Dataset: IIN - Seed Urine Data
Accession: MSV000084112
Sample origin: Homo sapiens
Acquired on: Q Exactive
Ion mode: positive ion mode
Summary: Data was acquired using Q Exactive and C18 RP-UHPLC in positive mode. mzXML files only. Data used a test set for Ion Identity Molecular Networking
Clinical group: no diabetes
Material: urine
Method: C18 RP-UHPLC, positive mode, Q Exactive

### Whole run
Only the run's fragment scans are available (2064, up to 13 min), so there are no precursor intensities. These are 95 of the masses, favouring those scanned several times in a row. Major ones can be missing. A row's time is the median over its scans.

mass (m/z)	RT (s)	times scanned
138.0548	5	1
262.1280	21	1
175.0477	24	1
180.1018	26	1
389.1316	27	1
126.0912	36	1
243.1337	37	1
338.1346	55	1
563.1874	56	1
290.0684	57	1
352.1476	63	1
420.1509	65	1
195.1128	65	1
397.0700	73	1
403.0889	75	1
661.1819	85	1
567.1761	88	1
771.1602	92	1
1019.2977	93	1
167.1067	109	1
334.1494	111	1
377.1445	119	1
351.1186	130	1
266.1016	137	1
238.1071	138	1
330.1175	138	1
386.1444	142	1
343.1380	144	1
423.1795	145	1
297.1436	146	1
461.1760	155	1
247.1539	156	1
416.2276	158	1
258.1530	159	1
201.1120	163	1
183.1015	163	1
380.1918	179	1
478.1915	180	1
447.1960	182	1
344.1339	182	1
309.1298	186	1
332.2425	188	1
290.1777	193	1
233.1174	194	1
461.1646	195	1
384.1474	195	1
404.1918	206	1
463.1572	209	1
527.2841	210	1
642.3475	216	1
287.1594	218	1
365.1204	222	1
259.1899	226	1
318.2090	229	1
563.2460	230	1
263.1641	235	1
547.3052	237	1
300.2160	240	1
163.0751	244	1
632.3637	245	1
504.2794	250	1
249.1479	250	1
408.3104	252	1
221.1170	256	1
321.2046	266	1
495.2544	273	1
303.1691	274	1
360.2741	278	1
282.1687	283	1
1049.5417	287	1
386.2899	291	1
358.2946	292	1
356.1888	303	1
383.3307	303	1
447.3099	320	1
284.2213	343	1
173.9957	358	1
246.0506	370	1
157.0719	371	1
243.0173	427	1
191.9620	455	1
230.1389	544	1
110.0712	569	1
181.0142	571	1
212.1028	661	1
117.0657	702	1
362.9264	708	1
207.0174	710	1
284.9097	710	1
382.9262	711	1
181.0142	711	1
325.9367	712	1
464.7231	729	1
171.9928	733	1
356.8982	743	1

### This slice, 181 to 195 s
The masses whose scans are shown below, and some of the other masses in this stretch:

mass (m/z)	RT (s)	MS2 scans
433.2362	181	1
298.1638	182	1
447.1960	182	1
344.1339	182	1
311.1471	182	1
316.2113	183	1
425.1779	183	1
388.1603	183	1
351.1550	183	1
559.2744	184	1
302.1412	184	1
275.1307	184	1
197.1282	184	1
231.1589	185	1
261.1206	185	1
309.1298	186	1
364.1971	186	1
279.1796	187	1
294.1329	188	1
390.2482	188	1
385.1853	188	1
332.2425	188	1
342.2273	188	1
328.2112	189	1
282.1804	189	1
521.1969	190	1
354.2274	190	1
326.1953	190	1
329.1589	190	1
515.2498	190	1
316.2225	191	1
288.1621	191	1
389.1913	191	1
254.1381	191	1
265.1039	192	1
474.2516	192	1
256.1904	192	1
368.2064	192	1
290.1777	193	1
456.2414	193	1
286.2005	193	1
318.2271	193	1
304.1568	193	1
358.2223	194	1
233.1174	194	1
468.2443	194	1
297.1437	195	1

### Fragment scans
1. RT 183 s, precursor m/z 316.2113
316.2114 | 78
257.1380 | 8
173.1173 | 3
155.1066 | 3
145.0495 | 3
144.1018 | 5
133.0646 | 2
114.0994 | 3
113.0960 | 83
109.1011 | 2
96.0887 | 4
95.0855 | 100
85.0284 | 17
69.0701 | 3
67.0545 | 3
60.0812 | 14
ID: Assigned product ions: 113.0960 C7H13O+, 95.0855 C7H11+. Likely formula C16H29NO5 ([M+H]+, ion C16H30NO5+).

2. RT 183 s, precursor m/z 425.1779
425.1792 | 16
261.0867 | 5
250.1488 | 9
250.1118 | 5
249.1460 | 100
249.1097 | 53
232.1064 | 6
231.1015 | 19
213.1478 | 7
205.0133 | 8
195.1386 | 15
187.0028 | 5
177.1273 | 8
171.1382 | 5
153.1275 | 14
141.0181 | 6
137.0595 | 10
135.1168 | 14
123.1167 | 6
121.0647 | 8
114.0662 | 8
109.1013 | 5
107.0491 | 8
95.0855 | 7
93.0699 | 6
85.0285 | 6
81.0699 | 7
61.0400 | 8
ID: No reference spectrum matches. No confident formula. Neutral losses: C6H8O6 to 249.1460. Low-mass fragments fit 153.1275 C10H17O+, 135.1168 C10H15+, 121.0647 C8H9O+, 107.0491 C7H7O+, 95.0855 C7H11+.

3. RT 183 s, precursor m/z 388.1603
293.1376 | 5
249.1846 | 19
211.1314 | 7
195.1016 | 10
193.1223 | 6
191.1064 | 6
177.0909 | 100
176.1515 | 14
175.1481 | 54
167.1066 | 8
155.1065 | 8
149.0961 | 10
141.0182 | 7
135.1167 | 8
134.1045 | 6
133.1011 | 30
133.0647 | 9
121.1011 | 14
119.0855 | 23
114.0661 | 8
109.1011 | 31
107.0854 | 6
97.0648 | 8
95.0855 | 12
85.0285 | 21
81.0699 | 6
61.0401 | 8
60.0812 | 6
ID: Peaks explained: 177.0909 C11H13O2+, 175.1481 C13H19+, 133.1011 C10H13+, 119.0855 C9H11+, 109.1011 C8H13+, 85.0285 C4H5O2+. Likely formula C17H22O9 ([M+NH4]+, ion C17H26NO9+).

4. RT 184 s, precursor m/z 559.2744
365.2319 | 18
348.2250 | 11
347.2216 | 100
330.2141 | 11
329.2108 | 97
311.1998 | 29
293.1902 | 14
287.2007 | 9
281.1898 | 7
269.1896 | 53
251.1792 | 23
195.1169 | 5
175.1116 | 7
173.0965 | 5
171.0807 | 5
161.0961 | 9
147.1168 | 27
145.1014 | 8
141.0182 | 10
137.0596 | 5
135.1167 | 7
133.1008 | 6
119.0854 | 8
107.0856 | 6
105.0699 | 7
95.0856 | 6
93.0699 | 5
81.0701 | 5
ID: Peaks explained: 347.2216 C21H31O4+, 329.2108 C21H29O3+. Likely formula C27H42O12 ([M+H]+, ion C27H43O12+). Class: Steroids and steroid derivatives.

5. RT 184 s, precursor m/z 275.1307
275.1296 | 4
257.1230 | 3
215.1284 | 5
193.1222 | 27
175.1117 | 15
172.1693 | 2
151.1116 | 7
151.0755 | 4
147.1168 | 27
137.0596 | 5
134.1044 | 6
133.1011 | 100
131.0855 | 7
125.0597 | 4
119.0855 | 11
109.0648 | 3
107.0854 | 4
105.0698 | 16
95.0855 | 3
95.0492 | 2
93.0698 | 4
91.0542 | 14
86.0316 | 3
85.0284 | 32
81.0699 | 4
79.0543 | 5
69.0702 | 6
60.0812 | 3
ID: Best ion formula, uncertain: C13H23O4S+. This ion alone may not settle the call.

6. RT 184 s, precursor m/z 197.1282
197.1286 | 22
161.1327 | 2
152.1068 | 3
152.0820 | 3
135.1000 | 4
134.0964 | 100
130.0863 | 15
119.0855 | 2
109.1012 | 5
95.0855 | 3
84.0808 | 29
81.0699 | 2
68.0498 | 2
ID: Fragment formulas: 134.0964 C9H12N+, 130.0863 C6H12NO2+, 84.0808 C5H10N+. The ion is C10H17N2O2+. Class: Carboxylic acids and derivatives.

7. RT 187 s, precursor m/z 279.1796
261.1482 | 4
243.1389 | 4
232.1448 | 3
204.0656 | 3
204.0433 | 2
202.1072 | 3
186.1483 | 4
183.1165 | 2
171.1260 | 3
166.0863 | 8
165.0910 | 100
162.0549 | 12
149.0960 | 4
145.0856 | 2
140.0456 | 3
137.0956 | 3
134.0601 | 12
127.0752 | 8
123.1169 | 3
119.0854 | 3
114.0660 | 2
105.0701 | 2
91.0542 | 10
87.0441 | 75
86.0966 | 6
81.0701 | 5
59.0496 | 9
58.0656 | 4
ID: Likely formula C13H26O6 ([M+H]+, ion C13H27O6+). This scan alone may not settle the call.

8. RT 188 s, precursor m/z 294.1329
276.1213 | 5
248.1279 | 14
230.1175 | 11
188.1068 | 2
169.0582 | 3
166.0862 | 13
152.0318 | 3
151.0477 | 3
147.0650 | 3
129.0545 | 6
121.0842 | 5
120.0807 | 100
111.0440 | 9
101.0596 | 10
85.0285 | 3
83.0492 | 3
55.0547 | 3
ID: Peaks explained: 248.1279 C14H18NO3+, 166.0862 C9H12NO2+, 120.0807 C8H10N+. Likely formula C15H19NO5 ([M+H]+, ion C15H20NO5+). Class: Carboxylic acids and derivatives.
Ranked candidates for C15H19NO5 [M+H]+:
  6-[(1-carboxy-2-phenylethyl)amino]-6-oxohexanoic acid, O=C(O)CCCCC(=O)NC(Cc1ccccc1)C(=O)O (in silico), p=0.22
  something else, p=0.78

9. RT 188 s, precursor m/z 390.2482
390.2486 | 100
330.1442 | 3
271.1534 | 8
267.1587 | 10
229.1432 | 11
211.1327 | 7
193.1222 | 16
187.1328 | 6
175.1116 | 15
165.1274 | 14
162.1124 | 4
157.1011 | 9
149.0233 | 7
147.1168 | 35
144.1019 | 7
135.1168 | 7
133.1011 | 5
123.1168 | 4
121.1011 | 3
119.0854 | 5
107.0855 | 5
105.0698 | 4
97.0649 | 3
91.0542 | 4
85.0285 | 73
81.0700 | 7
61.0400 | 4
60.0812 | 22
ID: Peaks explained: 193.1222 C12H17O2+, 175.1116 C12H15O+, 165.1274 C11H17O+, 147.1168 C11H15+, 85.0285 C4H5O2+, 60.0812 C3H10N+. Likely formula C19H35NO7 ([M+H]+, ion C19H36NO7+).

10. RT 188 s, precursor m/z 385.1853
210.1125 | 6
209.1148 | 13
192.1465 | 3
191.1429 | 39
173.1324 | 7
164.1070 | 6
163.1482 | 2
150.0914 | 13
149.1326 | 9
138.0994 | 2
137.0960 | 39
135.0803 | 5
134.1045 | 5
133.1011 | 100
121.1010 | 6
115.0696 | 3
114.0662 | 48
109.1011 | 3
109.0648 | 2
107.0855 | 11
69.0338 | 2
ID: Peaks explained: 191.1429 C13H19O+, 137.0960 C9H13O+, 133.1011 C10H13+. Likely formula C19H28O8 ([M+H]+, ion C19H29O8+). Class: Fatty Acyls.
Ranked candidates for C19H28O8 [M+H]+:
  CC1=CC(=O)CC(C)(C)C1C=CC(C)OC1OC(C(=O)O)C(O)C(O)C1O (in silico), p=0.13
  something else, p=0.87

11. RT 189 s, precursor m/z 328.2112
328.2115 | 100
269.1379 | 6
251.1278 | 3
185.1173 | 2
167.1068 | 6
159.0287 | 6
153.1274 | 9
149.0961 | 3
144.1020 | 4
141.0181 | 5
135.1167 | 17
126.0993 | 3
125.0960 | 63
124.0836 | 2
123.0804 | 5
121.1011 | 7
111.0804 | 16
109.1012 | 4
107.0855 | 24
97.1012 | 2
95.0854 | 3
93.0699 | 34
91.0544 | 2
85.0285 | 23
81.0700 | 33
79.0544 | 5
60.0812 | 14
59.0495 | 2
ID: Fragment formulas: 125.0960 C8H13O+, 93.0699 C7H9+. The ion is C17H30NO5+.

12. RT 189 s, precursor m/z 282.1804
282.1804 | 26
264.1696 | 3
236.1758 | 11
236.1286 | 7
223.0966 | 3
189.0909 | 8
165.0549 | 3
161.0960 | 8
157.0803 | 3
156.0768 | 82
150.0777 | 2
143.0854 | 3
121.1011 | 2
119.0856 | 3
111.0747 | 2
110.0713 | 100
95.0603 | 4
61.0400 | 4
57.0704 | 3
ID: Peaks explained: 236.1758 C13H22N3O+, 189.0909 C12H13O2+, 161.0960 C11H13O+, 156.0768 C6H10N3O2+, 110.0713 C5H8N3+, 95.0603 C5H7N2+. Level 3: C14H23N3O3 | [M+H]+ | CCCCCCCC(=O)NC(Cc1c[nH]cn1)C(=O)O or isomer Ambiguous: His-C8:0 (CCCCCCCC(=O)NC(Cc1ncc[nH]1)C(=O)O) fits too.

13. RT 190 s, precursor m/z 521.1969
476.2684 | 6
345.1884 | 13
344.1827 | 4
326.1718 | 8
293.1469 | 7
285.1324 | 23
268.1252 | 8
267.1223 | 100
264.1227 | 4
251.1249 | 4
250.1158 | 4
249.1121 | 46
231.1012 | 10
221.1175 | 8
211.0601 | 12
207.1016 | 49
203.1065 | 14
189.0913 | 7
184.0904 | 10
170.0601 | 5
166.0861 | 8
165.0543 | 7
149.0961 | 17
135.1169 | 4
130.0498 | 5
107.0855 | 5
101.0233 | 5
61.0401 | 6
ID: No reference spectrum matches. Tentative formulas, best first: C21H33N2O13+ 0.66. If C21H33N2O13+: assigned product ions: 267.1223 C14H19O5+, 249.1121 C14H17O4+, 207.1016 C12H15O3+.

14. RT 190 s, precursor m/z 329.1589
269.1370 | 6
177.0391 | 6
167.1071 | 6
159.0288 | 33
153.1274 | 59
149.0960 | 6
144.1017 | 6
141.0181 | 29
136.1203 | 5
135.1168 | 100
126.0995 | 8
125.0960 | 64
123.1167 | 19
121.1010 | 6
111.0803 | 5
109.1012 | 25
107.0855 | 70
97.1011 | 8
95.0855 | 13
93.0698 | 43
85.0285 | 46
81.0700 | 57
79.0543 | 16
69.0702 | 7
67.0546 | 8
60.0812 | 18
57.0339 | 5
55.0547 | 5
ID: Best ion formula, uncertain: C16H25O7+. This ion alone may not settle the call.

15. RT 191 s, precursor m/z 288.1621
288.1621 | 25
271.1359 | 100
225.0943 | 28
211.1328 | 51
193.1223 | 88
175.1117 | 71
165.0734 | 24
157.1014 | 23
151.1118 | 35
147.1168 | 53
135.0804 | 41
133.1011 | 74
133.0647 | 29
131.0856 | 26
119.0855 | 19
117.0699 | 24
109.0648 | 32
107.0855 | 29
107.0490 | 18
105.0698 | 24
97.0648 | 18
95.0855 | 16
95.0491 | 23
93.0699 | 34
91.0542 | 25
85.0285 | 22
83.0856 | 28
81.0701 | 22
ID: Peaks explained: 271.1359 C14H23O3S+, 193.1223 C12H17O2+, 133.1011 C10H13+. The ion is best explained as C14H26NO3S+.

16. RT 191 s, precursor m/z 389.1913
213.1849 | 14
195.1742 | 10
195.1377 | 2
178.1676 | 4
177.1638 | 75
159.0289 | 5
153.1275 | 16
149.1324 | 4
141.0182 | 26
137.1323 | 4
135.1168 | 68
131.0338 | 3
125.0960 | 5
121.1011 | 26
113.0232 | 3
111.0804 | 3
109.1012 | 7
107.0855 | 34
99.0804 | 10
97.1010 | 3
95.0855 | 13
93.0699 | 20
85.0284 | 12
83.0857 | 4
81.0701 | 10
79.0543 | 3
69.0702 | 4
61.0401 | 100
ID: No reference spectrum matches. Tentative formulas, best first: C17H29N2O8+ 0.50. Low-mass fragments fit 153.1275 C10H17O+, 135.1168 C10H15+, 121.1011 C9H13+, 107.0855 C8H11+, 93.0699 C7H9+.

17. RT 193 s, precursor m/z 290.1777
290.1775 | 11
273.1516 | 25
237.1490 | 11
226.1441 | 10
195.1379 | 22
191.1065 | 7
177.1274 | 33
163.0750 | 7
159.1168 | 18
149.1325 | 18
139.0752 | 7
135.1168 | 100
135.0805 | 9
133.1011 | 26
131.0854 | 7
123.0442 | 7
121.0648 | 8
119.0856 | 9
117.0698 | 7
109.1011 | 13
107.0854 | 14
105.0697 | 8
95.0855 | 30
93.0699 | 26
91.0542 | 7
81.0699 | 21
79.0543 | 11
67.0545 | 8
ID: Fragments: 177.1274 C12H17O+, 135.1168 C10H15+. The ion is C14H28NO3S+.

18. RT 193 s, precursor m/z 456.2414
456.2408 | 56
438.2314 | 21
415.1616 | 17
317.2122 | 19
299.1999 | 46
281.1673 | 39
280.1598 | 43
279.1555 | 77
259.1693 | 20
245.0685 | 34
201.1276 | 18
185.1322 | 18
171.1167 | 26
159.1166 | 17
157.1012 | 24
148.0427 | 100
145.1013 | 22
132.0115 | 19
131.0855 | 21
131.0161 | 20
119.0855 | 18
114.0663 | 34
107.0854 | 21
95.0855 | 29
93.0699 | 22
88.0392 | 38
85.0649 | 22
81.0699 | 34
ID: Fragment formulas: 299.1999 C20H27O2+, 148.0427 C5H10NO2S+. The ion is C23H38NO6S+.

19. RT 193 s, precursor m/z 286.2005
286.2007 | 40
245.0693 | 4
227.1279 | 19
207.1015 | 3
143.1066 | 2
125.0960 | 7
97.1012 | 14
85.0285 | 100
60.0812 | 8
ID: Fragments: 227.1279 C12H19O4+, 97.1012 C7H13+, 85.0285 C4H5O2+. Best ion formula, uncertain: C15H28NO4+. Class: Fatty Acyls.

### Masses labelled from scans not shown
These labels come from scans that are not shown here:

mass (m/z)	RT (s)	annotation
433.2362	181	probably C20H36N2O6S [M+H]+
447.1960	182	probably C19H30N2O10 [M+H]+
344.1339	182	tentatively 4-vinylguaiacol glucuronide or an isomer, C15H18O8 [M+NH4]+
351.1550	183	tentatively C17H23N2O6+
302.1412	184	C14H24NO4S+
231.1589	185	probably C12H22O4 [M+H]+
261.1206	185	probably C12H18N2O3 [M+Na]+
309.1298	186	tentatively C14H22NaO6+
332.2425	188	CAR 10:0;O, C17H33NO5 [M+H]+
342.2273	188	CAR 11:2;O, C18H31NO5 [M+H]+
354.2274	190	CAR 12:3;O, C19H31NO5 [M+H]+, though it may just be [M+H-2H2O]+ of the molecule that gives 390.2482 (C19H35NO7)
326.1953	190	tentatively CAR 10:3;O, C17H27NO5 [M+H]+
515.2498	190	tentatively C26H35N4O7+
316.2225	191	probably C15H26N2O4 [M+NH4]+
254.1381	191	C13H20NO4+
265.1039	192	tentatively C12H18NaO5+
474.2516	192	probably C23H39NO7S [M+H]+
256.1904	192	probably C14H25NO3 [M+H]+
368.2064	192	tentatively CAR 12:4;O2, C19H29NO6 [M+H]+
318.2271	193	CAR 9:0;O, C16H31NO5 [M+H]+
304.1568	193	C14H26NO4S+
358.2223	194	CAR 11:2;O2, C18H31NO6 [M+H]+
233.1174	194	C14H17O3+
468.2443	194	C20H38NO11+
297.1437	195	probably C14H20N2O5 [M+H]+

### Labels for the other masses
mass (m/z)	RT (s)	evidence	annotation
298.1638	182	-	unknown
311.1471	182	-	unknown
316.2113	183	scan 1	probably C16H29NO5 [M+H]+
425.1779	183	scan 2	unknown
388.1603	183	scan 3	probably C17H22O9 [M+NH4]+
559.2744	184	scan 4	probably C27H42O12 [M+H]+
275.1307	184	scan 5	tentatively C13H23O4S+
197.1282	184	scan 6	C10H17N2O2+
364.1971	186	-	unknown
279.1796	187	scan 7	probably C13H26O6 [M+H]+
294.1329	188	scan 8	probably C15H19NO5 [M+H]+
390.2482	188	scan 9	probably C19H35NO7 [M+H]+
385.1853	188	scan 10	probably C19H28O8 [M+H]+
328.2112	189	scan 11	C17H30NO5+
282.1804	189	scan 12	tentatively CCCCCCCC(=O)NC(Cc1c[nH]cn1)C(=O)O or an isomer, C14H23N3O3 [M+H]+
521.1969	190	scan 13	unknown
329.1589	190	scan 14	tentatively C16H25O7+
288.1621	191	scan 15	C14H26NO3S+
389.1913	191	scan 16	unknown
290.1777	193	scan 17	C14H28NO3S+
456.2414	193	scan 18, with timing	probably [M+H-H2O]+ of the molecule that gives 474.2516 (C23H39NO7S)
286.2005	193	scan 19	tentatively C15H28NO4+

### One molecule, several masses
- At 192 s, 2 masses probably come from one molecule, C23H39NO7S: 474.2516 [M+H]+ and 456.2414 [M+H-H2O]+.